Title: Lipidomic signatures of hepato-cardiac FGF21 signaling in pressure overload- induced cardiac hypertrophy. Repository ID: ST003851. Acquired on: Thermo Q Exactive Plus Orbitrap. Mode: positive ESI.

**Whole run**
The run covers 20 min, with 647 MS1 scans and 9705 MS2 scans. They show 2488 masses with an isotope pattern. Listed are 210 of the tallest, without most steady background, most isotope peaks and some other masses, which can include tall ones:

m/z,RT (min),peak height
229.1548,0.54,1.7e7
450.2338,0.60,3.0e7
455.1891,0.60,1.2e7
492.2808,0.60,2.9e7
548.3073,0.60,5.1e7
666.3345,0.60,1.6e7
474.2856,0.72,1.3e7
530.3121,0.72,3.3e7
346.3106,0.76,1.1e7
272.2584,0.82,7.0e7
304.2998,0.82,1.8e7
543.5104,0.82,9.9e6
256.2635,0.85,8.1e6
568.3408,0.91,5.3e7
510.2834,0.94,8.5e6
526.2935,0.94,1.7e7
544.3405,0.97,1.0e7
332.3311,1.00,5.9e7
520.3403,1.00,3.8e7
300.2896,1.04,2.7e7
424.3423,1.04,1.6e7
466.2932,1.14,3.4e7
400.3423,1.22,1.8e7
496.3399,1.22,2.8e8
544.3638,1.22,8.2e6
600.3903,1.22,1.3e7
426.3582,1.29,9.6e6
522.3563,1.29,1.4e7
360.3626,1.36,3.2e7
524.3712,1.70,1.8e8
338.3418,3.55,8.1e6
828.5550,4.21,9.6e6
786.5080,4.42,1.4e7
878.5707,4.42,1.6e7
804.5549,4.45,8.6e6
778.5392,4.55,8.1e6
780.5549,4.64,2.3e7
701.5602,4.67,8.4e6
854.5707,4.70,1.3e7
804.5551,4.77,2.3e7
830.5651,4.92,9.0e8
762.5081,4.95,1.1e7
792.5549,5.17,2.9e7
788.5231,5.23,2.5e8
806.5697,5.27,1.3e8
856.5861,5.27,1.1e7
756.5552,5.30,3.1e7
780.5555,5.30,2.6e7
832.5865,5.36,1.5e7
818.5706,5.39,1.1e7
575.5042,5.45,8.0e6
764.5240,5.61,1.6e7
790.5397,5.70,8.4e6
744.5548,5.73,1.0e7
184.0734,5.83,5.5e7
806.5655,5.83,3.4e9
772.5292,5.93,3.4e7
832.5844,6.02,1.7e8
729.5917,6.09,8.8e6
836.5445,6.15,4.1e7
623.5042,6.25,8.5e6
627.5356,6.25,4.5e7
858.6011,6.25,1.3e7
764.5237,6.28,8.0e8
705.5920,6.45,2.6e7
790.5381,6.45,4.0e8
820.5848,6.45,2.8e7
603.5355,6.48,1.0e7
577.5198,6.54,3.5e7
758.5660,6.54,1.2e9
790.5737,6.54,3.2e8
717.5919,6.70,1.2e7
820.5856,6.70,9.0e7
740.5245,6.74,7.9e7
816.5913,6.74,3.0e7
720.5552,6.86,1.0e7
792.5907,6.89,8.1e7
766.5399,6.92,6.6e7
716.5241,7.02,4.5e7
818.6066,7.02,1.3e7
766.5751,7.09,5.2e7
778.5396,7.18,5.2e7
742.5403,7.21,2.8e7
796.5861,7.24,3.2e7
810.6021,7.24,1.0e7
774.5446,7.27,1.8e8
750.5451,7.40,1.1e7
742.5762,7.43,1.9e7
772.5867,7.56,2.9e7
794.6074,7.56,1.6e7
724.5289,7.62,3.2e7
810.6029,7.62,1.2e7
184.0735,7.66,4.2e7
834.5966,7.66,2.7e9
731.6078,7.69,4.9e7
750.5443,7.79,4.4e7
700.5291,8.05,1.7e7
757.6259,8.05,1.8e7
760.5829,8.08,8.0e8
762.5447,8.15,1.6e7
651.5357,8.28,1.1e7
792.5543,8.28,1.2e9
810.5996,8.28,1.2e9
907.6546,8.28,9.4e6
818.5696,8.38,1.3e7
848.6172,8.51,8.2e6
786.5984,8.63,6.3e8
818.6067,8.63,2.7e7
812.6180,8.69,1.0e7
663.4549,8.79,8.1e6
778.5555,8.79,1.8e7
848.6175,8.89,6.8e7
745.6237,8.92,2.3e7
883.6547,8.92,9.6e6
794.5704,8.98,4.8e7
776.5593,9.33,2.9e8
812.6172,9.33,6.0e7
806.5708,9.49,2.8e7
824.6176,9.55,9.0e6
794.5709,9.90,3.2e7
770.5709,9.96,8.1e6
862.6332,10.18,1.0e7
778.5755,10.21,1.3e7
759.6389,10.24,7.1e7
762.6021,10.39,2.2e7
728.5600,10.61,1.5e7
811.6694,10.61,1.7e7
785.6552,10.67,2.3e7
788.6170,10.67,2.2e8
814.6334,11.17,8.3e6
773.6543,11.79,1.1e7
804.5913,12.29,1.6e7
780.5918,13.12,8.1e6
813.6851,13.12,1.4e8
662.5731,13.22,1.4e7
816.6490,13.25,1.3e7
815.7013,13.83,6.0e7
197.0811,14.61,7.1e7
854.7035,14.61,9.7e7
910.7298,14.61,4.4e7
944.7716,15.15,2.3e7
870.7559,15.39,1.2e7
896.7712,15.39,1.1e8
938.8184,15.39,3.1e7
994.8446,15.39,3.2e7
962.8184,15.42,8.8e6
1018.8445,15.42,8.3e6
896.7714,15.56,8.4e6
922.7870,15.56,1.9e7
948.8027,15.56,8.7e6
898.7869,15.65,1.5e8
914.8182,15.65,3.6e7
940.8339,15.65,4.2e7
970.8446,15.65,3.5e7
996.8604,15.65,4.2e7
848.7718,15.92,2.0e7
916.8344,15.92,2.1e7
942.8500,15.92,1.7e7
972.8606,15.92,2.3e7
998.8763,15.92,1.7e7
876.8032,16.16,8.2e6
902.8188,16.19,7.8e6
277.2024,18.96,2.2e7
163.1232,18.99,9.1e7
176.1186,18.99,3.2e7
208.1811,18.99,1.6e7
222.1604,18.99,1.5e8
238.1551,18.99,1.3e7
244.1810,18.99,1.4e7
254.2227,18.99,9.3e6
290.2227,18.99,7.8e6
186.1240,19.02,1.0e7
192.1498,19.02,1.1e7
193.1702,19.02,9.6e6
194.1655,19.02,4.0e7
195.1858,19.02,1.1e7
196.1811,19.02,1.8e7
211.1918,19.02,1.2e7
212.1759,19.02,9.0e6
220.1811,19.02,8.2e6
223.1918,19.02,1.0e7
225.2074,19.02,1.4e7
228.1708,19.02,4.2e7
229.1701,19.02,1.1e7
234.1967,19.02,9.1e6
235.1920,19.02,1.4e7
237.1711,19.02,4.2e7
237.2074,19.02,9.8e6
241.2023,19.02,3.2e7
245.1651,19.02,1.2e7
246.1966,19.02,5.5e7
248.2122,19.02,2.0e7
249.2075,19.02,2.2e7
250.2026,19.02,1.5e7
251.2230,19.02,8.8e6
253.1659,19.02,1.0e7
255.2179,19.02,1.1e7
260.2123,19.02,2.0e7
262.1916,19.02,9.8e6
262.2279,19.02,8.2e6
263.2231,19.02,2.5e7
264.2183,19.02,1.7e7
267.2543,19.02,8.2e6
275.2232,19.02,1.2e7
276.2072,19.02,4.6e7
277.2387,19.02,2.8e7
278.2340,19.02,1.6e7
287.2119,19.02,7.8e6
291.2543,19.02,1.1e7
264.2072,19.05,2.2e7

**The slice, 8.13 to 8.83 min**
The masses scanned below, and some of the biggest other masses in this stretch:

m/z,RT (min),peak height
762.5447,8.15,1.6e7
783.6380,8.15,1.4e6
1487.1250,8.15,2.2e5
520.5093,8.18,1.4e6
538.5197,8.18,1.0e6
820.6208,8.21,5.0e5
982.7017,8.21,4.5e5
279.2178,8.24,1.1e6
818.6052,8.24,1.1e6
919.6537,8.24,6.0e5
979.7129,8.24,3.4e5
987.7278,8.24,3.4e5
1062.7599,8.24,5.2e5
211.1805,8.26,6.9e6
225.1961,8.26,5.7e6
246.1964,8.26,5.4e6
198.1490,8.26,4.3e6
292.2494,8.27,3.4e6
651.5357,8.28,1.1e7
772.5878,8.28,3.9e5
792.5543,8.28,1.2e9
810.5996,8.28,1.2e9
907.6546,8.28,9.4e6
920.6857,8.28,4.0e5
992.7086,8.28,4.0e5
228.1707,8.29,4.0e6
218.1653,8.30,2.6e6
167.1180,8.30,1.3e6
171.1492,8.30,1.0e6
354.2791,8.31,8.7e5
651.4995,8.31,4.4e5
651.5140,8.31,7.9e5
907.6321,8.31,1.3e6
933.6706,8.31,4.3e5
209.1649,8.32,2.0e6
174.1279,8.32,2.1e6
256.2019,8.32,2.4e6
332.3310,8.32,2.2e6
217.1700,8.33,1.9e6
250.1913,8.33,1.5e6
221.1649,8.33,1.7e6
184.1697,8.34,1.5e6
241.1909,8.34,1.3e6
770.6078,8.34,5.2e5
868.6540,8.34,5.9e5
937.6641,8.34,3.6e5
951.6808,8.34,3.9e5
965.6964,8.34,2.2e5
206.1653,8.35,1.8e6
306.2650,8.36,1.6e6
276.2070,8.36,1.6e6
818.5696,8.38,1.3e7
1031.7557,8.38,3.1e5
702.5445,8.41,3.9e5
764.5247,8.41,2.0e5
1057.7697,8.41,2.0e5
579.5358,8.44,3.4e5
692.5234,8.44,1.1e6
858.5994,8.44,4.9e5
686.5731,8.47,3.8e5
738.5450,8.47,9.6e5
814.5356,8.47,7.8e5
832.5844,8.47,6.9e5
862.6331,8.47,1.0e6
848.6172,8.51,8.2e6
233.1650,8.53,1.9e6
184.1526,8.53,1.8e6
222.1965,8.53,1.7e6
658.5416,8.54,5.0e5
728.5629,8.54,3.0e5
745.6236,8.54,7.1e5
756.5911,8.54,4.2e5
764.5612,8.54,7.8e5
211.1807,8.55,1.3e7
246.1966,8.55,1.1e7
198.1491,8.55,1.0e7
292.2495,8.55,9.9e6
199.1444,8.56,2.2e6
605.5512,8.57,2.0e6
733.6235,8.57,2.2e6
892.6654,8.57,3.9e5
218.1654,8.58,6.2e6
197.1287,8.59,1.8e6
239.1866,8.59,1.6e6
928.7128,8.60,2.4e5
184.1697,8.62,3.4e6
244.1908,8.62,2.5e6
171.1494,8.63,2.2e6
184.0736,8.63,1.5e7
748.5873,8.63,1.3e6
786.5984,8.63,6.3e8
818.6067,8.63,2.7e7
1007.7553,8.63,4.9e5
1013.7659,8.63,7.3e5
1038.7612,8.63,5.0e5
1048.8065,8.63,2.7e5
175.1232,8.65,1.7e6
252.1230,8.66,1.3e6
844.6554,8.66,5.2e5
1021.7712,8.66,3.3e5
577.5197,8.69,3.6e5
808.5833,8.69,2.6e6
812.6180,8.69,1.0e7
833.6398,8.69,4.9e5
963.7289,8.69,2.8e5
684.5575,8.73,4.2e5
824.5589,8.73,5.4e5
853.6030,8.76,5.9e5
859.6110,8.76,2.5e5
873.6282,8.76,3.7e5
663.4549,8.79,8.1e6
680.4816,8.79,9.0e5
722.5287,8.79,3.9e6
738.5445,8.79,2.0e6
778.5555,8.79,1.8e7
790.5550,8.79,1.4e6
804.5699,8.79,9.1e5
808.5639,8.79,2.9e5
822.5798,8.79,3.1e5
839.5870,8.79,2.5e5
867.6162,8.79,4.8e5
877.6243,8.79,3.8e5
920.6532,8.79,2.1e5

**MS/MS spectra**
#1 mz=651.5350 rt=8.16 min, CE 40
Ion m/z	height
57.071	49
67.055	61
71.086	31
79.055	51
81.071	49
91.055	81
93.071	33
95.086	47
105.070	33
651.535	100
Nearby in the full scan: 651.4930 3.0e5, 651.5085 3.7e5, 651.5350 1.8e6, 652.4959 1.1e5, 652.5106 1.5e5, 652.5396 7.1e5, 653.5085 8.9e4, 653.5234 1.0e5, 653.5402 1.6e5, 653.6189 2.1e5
Best ion formula, uncertain: C43H71O4+.

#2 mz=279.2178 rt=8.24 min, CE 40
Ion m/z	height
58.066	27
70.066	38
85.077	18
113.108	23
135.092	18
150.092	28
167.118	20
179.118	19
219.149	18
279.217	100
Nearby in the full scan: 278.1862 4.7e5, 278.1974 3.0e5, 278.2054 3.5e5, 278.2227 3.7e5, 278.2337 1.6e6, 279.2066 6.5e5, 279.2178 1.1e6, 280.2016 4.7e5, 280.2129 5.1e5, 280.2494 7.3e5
Small ions: 113.108 C6H13N2+, 85.077 C4H9N2+, 70.066 C4H8N+. The spectrum may be mixed.

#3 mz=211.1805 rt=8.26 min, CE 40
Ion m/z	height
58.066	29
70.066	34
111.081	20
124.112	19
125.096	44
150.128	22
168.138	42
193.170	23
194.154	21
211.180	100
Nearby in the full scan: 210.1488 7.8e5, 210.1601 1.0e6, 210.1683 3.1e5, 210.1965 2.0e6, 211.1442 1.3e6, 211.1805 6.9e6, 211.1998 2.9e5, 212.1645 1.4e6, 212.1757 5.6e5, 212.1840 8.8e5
Neutral losses: NH3 to 194.154, H2O to 193.170. Small ions: 125.096 C8H13O+, 124.112 C8H14N+, 111.081 C7H11O+, 70.066 C4H8N+.

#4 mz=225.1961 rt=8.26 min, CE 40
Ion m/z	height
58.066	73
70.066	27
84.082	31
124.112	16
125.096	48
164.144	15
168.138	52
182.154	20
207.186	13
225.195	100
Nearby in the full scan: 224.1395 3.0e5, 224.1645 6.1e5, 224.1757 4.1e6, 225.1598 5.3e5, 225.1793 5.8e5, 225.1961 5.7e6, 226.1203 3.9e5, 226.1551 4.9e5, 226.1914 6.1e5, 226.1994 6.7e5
Neutral losses: H2O to 207.186. Small ions: 125.096 C8H13O+, 124.112 C8H14N+, 84.082 C5H10N+, 70.066 C4H8N+.

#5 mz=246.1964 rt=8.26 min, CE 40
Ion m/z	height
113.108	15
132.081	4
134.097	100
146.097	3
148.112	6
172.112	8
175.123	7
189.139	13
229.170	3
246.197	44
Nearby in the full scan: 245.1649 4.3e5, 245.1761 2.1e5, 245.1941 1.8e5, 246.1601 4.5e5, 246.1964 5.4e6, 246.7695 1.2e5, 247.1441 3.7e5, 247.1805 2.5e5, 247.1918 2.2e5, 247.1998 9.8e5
Small ions: 113.108 C6H13N2+. Candidate ion formulas, none certain: C15H24N3+ 0.82. If right, neutral C15H23N3, [M+H]+.

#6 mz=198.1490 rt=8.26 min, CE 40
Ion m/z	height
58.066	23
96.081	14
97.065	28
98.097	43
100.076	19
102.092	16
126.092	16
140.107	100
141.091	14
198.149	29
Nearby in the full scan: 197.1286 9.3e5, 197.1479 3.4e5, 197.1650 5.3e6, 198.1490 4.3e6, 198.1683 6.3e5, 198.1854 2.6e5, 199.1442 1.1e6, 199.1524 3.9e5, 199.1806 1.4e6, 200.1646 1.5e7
Assigned ions: 140.107 C8H14NO+, 98.097 C6H12N+, 97.065 C6H9O+. Likely formula C11H19NO2 ([M+H]+, ion C11H20NO2+).

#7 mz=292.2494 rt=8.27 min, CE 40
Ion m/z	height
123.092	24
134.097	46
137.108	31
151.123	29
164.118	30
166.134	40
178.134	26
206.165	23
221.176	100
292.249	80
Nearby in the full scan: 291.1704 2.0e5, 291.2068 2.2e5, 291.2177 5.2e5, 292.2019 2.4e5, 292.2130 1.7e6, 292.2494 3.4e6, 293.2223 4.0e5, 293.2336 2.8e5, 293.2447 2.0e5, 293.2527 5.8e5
Small ions: 151.123 C9H15N2+, 137.108 C8H13N2+, 123.092 C7H11N2+.

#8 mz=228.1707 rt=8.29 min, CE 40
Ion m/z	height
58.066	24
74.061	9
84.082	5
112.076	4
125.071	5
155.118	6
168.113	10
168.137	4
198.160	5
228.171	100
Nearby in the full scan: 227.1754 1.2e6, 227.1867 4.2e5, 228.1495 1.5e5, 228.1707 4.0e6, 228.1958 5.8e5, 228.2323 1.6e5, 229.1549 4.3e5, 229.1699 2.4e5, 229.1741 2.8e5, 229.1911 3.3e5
Neutral losses: CH2O to 198.160. Best ion formula, uncertain: C11H22N3O2+. This ion alone may not settle the call.

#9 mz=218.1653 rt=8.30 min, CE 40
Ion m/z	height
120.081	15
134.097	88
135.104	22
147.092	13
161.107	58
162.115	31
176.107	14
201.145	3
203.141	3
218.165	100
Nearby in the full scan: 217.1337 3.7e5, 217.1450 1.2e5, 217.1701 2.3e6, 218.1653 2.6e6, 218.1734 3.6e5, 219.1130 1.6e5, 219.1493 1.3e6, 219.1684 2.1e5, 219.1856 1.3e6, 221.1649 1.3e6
Peaks explained: 161.107 C10H13N2+, 147.092 C9H11N2+. Best ion formula, uncertain: C13H20N3+.

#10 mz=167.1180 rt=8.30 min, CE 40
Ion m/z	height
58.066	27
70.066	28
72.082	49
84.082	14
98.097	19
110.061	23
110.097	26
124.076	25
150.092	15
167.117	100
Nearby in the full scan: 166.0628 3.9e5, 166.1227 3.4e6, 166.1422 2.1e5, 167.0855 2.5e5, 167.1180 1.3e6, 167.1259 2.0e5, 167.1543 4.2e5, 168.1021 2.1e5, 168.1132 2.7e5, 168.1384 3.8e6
Neutral losses: NH3 to 150.092. Small ions: 124.076 C7H10NO+, 110.097 C7H12N+, 110.061 C6H8NO+, 72.082 C4H10N+, 70.066 C4H8N+.

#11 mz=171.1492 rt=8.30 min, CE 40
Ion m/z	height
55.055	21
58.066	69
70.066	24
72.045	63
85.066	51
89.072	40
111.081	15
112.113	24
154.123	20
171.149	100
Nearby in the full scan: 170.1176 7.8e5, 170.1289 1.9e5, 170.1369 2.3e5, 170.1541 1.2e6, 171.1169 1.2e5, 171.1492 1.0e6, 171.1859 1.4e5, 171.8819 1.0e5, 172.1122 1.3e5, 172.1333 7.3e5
Neutral losses: NH3 to 154.123. Likely formula C9H18N2O ([M+H]+, ion C9H19N2O+).

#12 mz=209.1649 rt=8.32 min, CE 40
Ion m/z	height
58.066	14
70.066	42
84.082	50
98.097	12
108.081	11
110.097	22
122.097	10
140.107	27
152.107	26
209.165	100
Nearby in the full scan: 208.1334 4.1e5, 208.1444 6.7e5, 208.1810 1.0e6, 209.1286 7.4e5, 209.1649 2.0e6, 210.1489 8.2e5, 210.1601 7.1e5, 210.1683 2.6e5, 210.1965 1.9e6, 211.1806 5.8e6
Likely formula C12H20N2O ([M+H]+, ion C12H21N2O+).

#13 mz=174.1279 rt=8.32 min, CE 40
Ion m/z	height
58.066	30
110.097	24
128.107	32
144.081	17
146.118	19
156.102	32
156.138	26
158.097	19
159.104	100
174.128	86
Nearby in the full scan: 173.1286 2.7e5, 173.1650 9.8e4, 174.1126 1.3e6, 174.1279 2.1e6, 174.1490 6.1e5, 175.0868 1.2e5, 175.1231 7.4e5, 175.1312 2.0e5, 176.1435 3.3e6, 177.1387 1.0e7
Fragments: 158.097 C11H12N+, 144.081 C10H10N+, 110.097 C7H12N+, 58.066 C3H8N+. Likely formula C12H15N ([M+H]+, ion C12H16N+).
Chance of each structure for C12H15N [M+H]+:
2,3,3,5-tetramethylindole, CC1=Nc2ccc(C)cc2C1(C)C, p=10%
other, p=90%

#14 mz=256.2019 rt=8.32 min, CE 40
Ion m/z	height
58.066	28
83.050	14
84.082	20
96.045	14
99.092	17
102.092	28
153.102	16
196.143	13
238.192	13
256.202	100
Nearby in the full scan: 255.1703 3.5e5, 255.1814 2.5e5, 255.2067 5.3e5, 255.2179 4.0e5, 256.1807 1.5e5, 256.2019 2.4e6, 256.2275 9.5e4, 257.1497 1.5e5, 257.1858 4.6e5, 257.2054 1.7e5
Neutral losses: H2O to 238.192. Small ions: 102.092 C5H12NO+, 99.092 C5H11N2+, 96.045 C5H6NO+, 84.082 C5H10N+, 83.050 C5H7O+.

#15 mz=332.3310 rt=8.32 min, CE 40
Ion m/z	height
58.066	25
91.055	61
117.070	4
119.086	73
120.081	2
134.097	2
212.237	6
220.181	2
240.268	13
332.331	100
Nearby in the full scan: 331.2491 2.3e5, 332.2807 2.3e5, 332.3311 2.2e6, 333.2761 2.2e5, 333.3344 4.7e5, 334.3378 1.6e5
Fragments: 119.086 C9H11+, 117.070 C9H9+, 91.055 C7H7+, 58.066 C3H8N+. Best ion formula, uncertain: C23H42N+.
Chance of each structure for C23H42N [M]+:
dodecyl-[(4-ethylphenyl)methyl]-dimethylazanium, CCCCCCCCCCCC[N+](C)(C)Cc1ccc(CC)cc1, p=27%
Benzyl-dimethyl-tetradecylammonium, CCCCCCCCCCCCCC[N+](C)(C)Cc1ccccc1, p=8%
dodecyl-dimethyl-(1-phenylpropan-2-yl)azanium, CCCCCCCCCCCC[N+](C)(C)C(C)Cc1ccccc1, p=6%
other, p=59%

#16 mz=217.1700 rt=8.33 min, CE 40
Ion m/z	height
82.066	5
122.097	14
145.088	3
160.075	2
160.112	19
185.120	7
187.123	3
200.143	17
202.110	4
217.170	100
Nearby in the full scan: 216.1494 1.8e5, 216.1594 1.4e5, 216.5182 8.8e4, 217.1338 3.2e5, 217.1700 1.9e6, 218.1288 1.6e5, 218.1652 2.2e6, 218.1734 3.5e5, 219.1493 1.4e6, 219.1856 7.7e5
Neutral losses: NH3 to 200.143. Likely formula C14H20N2 ([M+H]+, ion C14H21N2+).

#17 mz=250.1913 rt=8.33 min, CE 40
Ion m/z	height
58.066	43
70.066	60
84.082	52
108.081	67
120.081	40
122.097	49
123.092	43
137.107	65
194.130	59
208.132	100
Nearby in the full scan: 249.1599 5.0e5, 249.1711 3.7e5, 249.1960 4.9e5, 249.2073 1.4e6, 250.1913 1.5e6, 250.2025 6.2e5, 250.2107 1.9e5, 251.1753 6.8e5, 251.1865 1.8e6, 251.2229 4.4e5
Neutral losses: C4H8 to 194.130. Best ion formula, uncertain: C14H24N3O+. This ion alone may not settle the call.

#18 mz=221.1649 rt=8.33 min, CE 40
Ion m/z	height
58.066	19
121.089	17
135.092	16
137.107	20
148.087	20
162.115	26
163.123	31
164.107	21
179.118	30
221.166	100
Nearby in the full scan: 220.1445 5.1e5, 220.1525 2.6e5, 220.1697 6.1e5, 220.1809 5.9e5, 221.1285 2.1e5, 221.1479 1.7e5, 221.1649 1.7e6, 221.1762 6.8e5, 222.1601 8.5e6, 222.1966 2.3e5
Neutral losses: C3H6 to 179.118. Best ion formula, uncertain: C13H21N2O+. This ion alone may not settle the call.

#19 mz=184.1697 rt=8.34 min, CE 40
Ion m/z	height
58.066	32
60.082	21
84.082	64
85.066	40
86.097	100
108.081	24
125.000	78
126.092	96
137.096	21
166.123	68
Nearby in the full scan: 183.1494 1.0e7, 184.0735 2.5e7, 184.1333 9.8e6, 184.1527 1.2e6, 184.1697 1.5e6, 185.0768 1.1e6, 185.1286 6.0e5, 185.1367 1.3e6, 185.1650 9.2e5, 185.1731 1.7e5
Best ion formula, uncertain: C11H22NO+. This spectrum alone may not be enough to confirm it. The spectrum may be mixed.

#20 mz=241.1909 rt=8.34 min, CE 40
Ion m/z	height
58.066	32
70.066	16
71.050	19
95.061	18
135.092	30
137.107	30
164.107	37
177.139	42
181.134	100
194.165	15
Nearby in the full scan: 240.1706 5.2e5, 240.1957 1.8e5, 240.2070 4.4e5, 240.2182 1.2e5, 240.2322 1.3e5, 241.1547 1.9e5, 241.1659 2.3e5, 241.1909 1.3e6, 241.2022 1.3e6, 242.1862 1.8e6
Small ions: 137.107 C8H13N2+, 95.061 C5H7N2+, 71.050 C4H7O+, 70.066 C4H8N+. The spectrum may be mixed.

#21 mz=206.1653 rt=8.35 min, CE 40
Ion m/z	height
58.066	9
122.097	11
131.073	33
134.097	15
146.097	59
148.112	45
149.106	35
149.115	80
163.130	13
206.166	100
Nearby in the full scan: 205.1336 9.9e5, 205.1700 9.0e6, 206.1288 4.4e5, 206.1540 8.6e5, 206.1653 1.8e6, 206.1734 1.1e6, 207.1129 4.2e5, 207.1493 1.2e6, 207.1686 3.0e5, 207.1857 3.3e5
Unassigned. The spectrum may be mixed.

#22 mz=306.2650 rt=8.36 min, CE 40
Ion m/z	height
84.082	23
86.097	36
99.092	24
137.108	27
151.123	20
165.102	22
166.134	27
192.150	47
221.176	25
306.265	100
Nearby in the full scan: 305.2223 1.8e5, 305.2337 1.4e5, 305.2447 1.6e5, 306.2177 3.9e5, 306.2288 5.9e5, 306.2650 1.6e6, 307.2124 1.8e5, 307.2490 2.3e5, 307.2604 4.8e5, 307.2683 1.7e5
Small ions: 166.134 C9H16N3+, 137.108 C8H13N2+, 99.092 C5H11N2+, 86.097 C5H12N+, 84.082 C5H10N+.

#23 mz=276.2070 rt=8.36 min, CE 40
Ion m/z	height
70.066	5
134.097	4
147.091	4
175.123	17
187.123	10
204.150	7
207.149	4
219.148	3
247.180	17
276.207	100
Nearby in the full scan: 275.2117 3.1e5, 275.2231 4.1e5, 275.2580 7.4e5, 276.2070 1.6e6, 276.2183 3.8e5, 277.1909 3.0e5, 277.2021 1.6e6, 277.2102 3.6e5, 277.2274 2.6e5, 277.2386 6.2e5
Small ions: 70.066 C4H8N+.

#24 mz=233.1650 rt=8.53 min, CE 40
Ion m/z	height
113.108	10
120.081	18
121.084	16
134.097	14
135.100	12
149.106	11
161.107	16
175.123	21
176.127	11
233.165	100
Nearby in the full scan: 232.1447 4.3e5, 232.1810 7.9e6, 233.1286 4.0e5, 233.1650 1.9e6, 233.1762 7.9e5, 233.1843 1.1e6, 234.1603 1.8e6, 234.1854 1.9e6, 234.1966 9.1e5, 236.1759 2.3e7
Best ion formula, uncertain: C14H21N2O+. This spectrum alone may not be enough to confirm it. The spectrum may be mixed.

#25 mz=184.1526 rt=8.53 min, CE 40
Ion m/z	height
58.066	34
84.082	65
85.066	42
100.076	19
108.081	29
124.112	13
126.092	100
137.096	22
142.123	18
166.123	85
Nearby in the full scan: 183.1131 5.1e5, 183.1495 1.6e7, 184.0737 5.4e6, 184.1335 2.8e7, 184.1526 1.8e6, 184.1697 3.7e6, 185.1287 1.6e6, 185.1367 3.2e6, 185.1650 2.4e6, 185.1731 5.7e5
Best ion formula, uncertain: C10H19N2O+. What was isolated is the M+1 isotope of that ion. The spectrum may be mixed.

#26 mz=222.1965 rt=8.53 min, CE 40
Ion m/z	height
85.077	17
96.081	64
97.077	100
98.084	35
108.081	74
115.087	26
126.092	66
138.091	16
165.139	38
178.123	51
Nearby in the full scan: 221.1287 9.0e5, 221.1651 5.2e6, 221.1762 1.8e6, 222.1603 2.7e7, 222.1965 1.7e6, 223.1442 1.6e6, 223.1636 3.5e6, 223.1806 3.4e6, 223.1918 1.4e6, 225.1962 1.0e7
Best ion formula, uncertain: C13H24N3+. This spectrum alone may not be enough to confirm it. The spectrum may be mixed.

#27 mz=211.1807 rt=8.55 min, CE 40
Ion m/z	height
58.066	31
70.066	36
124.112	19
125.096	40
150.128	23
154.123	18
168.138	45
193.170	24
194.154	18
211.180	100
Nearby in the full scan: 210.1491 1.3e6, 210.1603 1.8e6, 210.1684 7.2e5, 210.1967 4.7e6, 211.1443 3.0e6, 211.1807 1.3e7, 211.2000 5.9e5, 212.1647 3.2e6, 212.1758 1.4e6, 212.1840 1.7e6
Neutral losses: NH3 to 194.154, H2O to 193.170. Small ions: 125.096 C8H13O+, 124.112 C8H14N+, 70.066 C4H8N+.

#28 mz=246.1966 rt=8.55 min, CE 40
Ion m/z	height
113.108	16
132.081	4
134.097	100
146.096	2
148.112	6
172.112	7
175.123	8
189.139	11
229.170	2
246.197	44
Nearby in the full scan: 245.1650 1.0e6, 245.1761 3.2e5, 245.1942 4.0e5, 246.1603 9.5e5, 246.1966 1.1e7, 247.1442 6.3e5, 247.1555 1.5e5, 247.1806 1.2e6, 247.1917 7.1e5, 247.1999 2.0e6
Small ions: 113.108 C6H13N2+. Candidate ion formulas, none certain: C15H24N3+ 0.67. If right, neutral C15H23N3, [M+H]+.

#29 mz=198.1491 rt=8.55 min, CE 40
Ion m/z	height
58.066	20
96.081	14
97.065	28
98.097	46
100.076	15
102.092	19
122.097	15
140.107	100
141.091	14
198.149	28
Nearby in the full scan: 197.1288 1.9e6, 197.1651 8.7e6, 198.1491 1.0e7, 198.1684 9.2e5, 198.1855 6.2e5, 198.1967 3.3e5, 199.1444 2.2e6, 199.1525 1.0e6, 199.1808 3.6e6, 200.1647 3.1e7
Likely formula C11H19NO2 ([M+H]+, ion C11H20NO2+).

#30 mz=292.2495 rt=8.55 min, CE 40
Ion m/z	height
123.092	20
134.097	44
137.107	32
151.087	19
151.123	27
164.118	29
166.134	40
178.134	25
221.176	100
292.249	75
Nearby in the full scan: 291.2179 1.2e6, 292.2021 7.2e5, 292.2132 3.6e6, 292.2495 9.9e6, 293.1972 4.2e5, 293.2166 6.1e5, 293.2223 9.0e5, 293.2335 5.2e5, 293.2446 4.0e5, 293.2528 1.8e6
Small ions: 123.092 C7H11N2+.

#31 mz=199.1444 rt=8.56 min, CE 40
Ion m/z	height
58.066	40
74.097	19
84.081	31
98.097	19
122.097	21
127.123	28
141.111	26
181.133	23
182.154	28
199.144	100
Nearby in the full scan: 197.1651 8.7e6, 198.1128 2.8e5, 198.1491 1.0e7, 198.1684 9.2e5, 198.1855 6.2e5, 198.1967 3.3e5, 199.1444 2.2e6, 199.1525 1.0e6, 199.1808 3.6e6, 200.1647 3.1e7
Small ions: 127.123 C7H15N2+, 98.097 C6H12N+, 84.081 C5H10N+, 74.097 C4H12N+. The spectrum may be mixed.

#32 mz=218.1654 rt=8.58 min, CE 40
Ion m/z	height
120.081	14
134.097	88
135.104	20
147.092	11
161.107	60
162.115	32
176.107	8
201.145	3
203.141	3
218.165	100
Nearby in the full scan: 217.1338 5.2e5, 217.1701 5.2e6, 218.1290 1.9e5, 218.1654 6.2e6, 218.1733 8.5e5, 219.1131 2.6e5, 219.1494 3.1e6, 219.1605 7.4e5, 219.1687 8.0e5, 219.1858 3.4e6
Fragments: 161.107 C10H13N2+, 147.092 C9H11N2+. Best ion formula, uncertain: C13H20N3+.

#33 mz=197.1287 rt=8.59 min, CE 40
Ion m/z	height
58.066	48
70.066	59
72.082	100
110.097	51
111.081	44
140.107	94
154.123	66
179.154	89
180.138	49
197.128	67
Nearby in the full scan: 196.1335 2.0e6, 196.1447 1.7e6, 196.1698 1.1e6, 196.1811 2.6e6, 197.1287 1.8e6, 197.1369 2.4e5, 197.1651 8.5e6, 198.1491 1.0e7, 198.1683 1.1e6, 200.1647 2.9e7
Neutral losses: HNCO to 154.123. Fragments: 140.107 C8H14NO+, 72.082 C4H10N+. Best ion formula, uncertain: C10H17N2O2+. The spectrum may be mixed.

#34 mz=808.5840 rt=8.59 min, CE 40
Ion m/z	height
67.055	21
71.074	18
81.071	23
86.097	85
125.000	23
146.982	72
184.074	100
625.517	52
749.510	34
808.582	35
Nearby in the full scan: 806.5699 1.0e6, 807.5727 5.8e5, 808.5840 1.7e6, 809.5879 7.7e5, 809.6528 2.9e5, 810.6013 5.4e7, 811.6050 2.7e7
Best ion formula, uncertain: C44H84NNaO8P+.

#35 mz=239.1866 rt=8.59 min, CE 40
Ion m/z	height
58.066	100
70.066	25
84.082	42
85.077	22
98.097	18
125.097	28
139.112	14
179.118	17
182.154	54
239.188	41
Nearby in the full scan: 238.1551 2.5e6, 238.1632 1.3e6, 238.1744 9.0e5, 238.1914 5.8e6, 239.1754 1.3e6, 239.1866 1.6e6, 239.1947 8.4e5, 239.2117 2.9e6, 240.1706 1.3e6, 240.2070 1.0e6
Best ion formula, uncertain: C12H23N4O+. This ion alone may not settle the call. The spectrum may be mixed.

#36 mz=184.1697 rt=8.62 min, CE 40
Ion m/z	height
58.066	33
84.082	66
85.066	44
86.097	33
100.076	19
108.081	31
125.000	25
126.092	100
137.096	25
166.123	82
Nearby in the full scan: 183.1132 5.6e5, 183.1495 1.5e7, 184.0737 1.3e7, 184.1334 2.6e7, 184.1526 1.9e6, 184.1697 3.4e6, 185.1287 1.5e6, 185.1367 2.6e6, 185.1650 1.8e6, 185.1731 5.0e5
Best ion formula, uncertain: C11H22NO+. This spectrum alone may not be enough to confirm it. The spectrum may be mixed.

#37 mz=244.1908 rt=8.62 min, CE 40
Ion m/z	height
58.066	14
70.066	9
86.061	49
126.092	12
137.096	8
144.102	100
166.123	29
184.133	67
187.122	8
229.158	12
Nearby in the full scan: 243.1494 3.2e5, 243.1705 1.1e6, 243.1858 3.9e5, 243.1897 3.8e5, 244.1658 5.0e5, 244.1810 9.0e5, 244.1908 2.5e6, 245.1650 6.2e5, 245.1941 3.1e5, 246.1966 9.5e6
Best ion formula, uncertain: C13H26NO3+.

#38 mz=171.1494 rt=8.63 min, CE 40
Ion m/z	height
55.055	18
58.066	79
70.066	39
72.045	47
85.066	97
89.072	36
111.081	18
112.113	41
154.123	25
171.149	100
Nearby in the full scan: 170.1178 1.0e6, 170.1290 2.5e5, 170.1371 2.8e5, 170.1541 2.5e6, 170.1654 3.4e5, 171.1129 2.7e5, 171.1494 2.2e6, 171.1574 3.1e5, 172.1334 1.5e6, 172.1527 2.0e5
Neutral losses: NH3 to 154.123. Likely formula C9H18N2O ([M+H]+, ion C9H19N2O+).

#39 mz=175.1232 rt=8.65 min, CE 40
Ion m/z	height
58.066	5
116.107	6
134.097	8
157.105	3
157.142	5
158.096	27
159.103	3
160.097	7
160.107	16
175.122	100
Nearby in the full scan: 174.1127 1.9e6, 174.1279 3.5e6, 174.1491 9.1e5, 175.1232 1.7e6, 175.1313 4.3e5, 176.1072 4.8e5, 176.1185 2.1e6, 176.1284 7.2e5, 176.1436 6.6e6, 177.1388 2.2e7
Neutral losses: NH3 to 158.096.

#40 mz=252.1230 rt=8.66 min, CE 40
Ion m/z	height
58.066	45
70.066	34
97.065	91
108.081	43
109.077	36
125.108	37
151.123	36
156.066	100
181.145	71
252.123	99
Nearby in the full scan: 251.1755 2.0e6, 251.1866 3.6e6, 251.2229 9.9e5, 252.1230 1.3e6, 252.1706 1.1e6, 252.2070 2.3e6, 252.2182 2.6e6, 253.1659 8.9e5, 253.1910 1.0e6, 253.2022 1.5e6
Best ion formula, uncertain: C13H18NO4+. This spectrum alone may not be enough to confirm it. The spectrum may be mixed.

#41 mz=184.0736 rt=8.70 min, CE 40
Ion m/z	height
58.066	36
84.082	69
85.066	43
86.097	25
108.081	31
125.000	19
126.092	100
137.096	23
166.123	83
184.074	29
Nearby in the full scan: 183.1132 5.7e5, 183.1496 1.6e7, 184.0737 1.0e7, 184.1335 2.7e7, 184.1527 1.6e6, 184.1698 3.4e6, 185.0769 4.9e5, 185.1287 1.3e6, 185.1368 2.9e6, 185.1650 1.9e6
Composition C5H15NO4P+; not identified further. A better scan would help confirm this. The spectrum may be mixed.

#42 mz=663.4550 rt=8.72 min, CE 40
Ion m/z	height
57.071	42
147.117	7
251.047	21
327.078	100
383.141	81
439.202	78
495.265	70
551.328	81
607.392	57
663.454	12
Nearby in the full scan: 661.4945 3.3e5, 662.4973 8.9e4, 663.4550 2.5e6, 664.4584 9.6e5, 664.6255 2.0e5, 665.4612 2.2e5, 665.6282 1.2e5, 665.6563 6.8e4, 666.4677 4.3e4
Best ion formula, uncertain: C42H64O4P+. This spectrum alone may not be enough to confirm it.

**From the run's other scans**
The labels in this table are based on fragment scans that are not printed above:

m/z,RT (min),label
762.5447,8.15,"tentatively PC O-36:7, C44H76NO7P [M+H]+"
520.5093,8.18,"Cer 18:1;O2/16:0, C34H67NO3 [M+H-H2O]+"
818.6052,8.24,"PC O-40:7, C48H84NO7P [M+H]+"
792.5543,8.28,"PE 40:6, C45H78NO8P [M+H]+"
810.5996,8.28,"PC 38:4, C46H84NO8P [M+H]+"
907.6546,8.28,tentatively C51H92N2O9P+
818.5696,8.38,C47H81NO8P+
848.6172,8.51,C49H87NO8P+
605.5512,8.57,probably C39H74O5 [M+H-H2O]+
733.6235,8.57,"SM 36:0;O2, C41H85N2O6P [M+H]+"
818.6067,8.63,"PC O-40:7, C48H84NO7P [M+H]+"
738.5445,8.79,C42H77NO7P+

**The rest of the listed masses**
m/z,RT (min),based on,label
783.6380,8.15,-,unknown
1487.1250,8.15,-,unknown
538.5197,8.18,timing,probably [M+H]+ of the molecule that gives 520.5093 (Cer 18:1;O2/16:0)
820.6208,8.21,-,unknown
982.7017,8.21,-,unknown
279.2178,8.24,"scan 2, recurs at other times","unknown (perhaps background, or a peak's tail)"
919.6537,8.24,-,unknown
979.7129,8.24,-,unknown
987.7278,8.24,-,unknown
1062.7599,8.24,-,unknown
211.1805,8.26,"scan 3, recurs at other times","unknown (perhaps background, or a peak's tail)"
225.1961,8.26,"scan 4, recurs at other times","unknown (perhaps background, or a peak's tail)"
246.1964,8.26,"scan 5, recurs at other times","unknown (perhaps background, or a peak's tail)"
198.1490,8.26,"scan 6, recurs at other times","probably C11H19NO2 [M+H]+ (perhaps background, or a peak's tail)"
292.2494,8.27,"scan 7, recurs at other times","unknown (perhaps background, or a peak's tail)"
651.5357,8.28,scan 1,tentatively C43H71O4+
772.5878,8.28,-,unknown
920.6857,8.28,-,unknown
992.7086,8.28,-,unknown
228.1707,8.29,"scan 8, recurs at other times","tentatively C11H22N3O2+ (perhaps background, or a peak's tail)"
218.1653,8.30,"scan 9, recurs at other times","tentatively C13H20N3+ (perhaps background, or a peak's tail)"
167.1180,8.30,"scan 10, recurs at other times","unknown (perhaps background, or a peak's tail)"
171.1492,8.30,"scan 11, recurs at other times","probably C9H18N2O [M+H]+ (perhaps background, or a peak's tail)"
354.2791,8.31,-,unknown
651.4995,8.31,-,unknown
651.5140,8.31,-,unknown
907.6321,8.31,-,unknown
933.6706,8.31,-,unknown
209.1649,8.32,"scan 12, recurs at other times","probably C12H20N2O [M+H]+ (perhaps background, or a peak's tail)"
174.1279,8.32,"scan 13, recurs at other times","probably C12H15N [M+H]+ (perhaps background, or a peak's tail)"
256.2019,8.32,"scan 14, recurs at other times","unknown (perhaps background, or a peak's tail)"
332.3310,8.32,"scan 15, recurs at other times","tentatively C23H42N+ (perhaps background, or a peak's tail)"
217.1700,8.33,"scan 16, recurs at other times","probably C14H20N2 [M+H]+ (perhaps background, or a peak's tail)"
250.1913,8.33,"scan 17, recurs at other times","tentatively C14H24N3O+ (perhaps background, or a peak's tail)"
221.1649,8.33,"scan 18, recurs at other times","tentatively C13H21N2O+ (perhaps background, or a peak's tail)"
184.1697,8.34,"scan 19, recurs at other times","tentatively C11H22NO+ (the spectrum may be mixed) (perhaps background, or a peak's tail)"
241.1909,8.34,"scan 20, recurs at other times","unknown (perhaps background, or a peak's tail)"
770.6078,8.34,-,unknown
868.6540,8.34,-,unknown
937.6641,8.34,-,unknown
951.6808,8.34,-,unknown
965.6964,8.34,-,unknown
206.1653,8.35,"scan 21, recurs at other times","unknown (perhaps background, or a peak's tail)"
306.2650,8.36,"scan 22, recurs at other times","unknown (perhaps background, or a peak's tail)"
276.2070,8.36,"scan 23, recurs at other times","unknown (perhaps background, or a peak's tail)"
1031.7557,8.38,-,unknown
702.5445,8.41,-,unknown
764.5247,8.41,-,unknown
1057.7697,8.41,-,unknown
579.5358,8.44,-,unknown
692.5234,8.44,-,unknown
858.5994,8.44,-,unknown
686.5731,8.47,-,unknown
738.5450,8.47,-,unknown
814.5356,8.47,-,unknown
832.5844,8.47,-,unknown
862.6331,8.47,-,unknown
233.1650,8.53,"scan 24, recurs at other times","tentatively C14H21N2O+ (the spectrum may be mixed) (perhaps background, or a peak's tail)"
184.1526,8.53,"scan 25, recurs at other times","perhaps an isotope peak of C10H19N2O+ (perhaps background, or a peak's tail)"
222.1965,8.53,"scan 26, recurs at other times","tentatively C13H24N3+ (the spectrum may be mixed) (perhaps background, or a peak's tail)"
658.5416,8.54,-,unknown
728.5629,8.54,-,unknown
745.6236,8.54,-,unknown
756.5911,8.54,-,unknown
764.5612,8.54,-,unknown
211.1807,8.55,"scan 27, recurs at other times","unknown (perhaps background, or a peak's tail)"
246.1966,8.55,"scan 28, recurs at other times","unknown (perhaps background, or a peak's tail)"
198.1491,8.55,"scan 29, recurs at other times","probably C11H19NO2 [M+H]+ (perhaps background, or a peak's tail)"
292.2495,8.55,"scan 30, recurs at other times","unknown (perhaps background, or a peak's tail)"
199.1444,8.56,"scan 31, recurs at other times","unknown (perhaps background, or a peak's tail)"
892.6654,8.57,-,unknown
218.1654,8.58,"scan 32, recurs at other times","tentatively C13H20N3+ (perhaps background, or a peak's tail)"
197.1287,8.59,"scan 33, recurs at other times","tentatively C10H17N2O2+ (the spectrum may be mixed) (perhaps background, or a peak's tail)"
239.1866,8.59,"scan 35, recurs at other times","tentatively C12H23N4O+ (the spectrum may be mixed) (perhaps background, or a peak's tail)"
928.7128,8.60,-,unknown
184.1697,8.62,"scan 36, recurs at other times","tentatively C11H22NO+ (the spectrum may be mixed) (perhaps background, or a peak's tail)"
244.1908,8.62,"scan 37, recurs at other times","tentatively C13H26NO3+ (perhaps background, or a peak's tail)"
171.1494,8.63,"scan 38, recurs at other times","probably C9H18N2O [M+H]+ (perhaps background, or a peak's tail)"
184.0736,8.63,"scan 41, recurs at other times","probably C5H15NO4P+ (the spectrum may be mixed) (perhaps background, or a peak's tail)"
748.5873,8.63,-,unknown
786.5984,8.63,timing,probably [M+H]+ of the molecule that gives 808.5833 (tentatively C44H84NO8P)
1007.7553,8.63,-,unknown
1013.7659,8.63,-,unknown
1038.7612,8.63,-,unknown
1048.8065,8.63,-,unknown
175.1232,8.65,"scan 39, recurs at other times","unknown (perhaps background, or a peak's tail)"
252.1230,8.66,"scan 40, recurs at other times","tentatively C13H18NO4+ (the spectrum may be mixed) (perhaps background, or a peak's tail)"
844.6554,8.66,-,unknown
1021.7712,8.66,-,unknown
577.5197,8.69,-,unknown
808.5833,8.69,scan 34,"tentatively C44H84NNaO8P+, which with 786.5984 and 824.5589 fits [M+Na]+ of C44H84NO8P"
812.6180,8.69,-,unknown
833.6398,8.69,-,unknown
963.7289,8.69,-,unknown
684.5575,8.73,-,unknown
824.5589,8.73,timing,probably [M+K]+ of the molecule that gives 808.5833 (tentatively C44H84NO8P)
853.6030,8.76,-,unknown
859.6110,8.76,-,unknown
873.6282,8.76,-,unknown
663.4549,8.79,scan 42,tentatively C42H64O4P+
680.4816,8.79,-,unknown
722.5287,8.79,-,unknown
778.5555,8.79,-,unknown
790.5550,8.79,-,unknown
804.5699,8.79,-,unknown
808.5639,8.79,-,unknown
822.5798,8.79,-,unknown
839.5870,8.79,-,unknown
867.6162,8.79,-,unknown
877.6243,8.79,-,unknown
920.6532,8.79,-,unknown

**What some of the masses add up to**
- At 8.18 min, 2 masses probably come from one molecule, Cer 18:1;O2/16:0 (C34H67NO3): 520.5093 [M+H-H2O]+ and 538.5197 [M+H]+.
- At 8.69 min, 3 masses probably come from one molecule, C44H84NO8P: 808.5833 [M+Na]+, 786.5984 [M+H]+ and 824.5589 [M+K]+.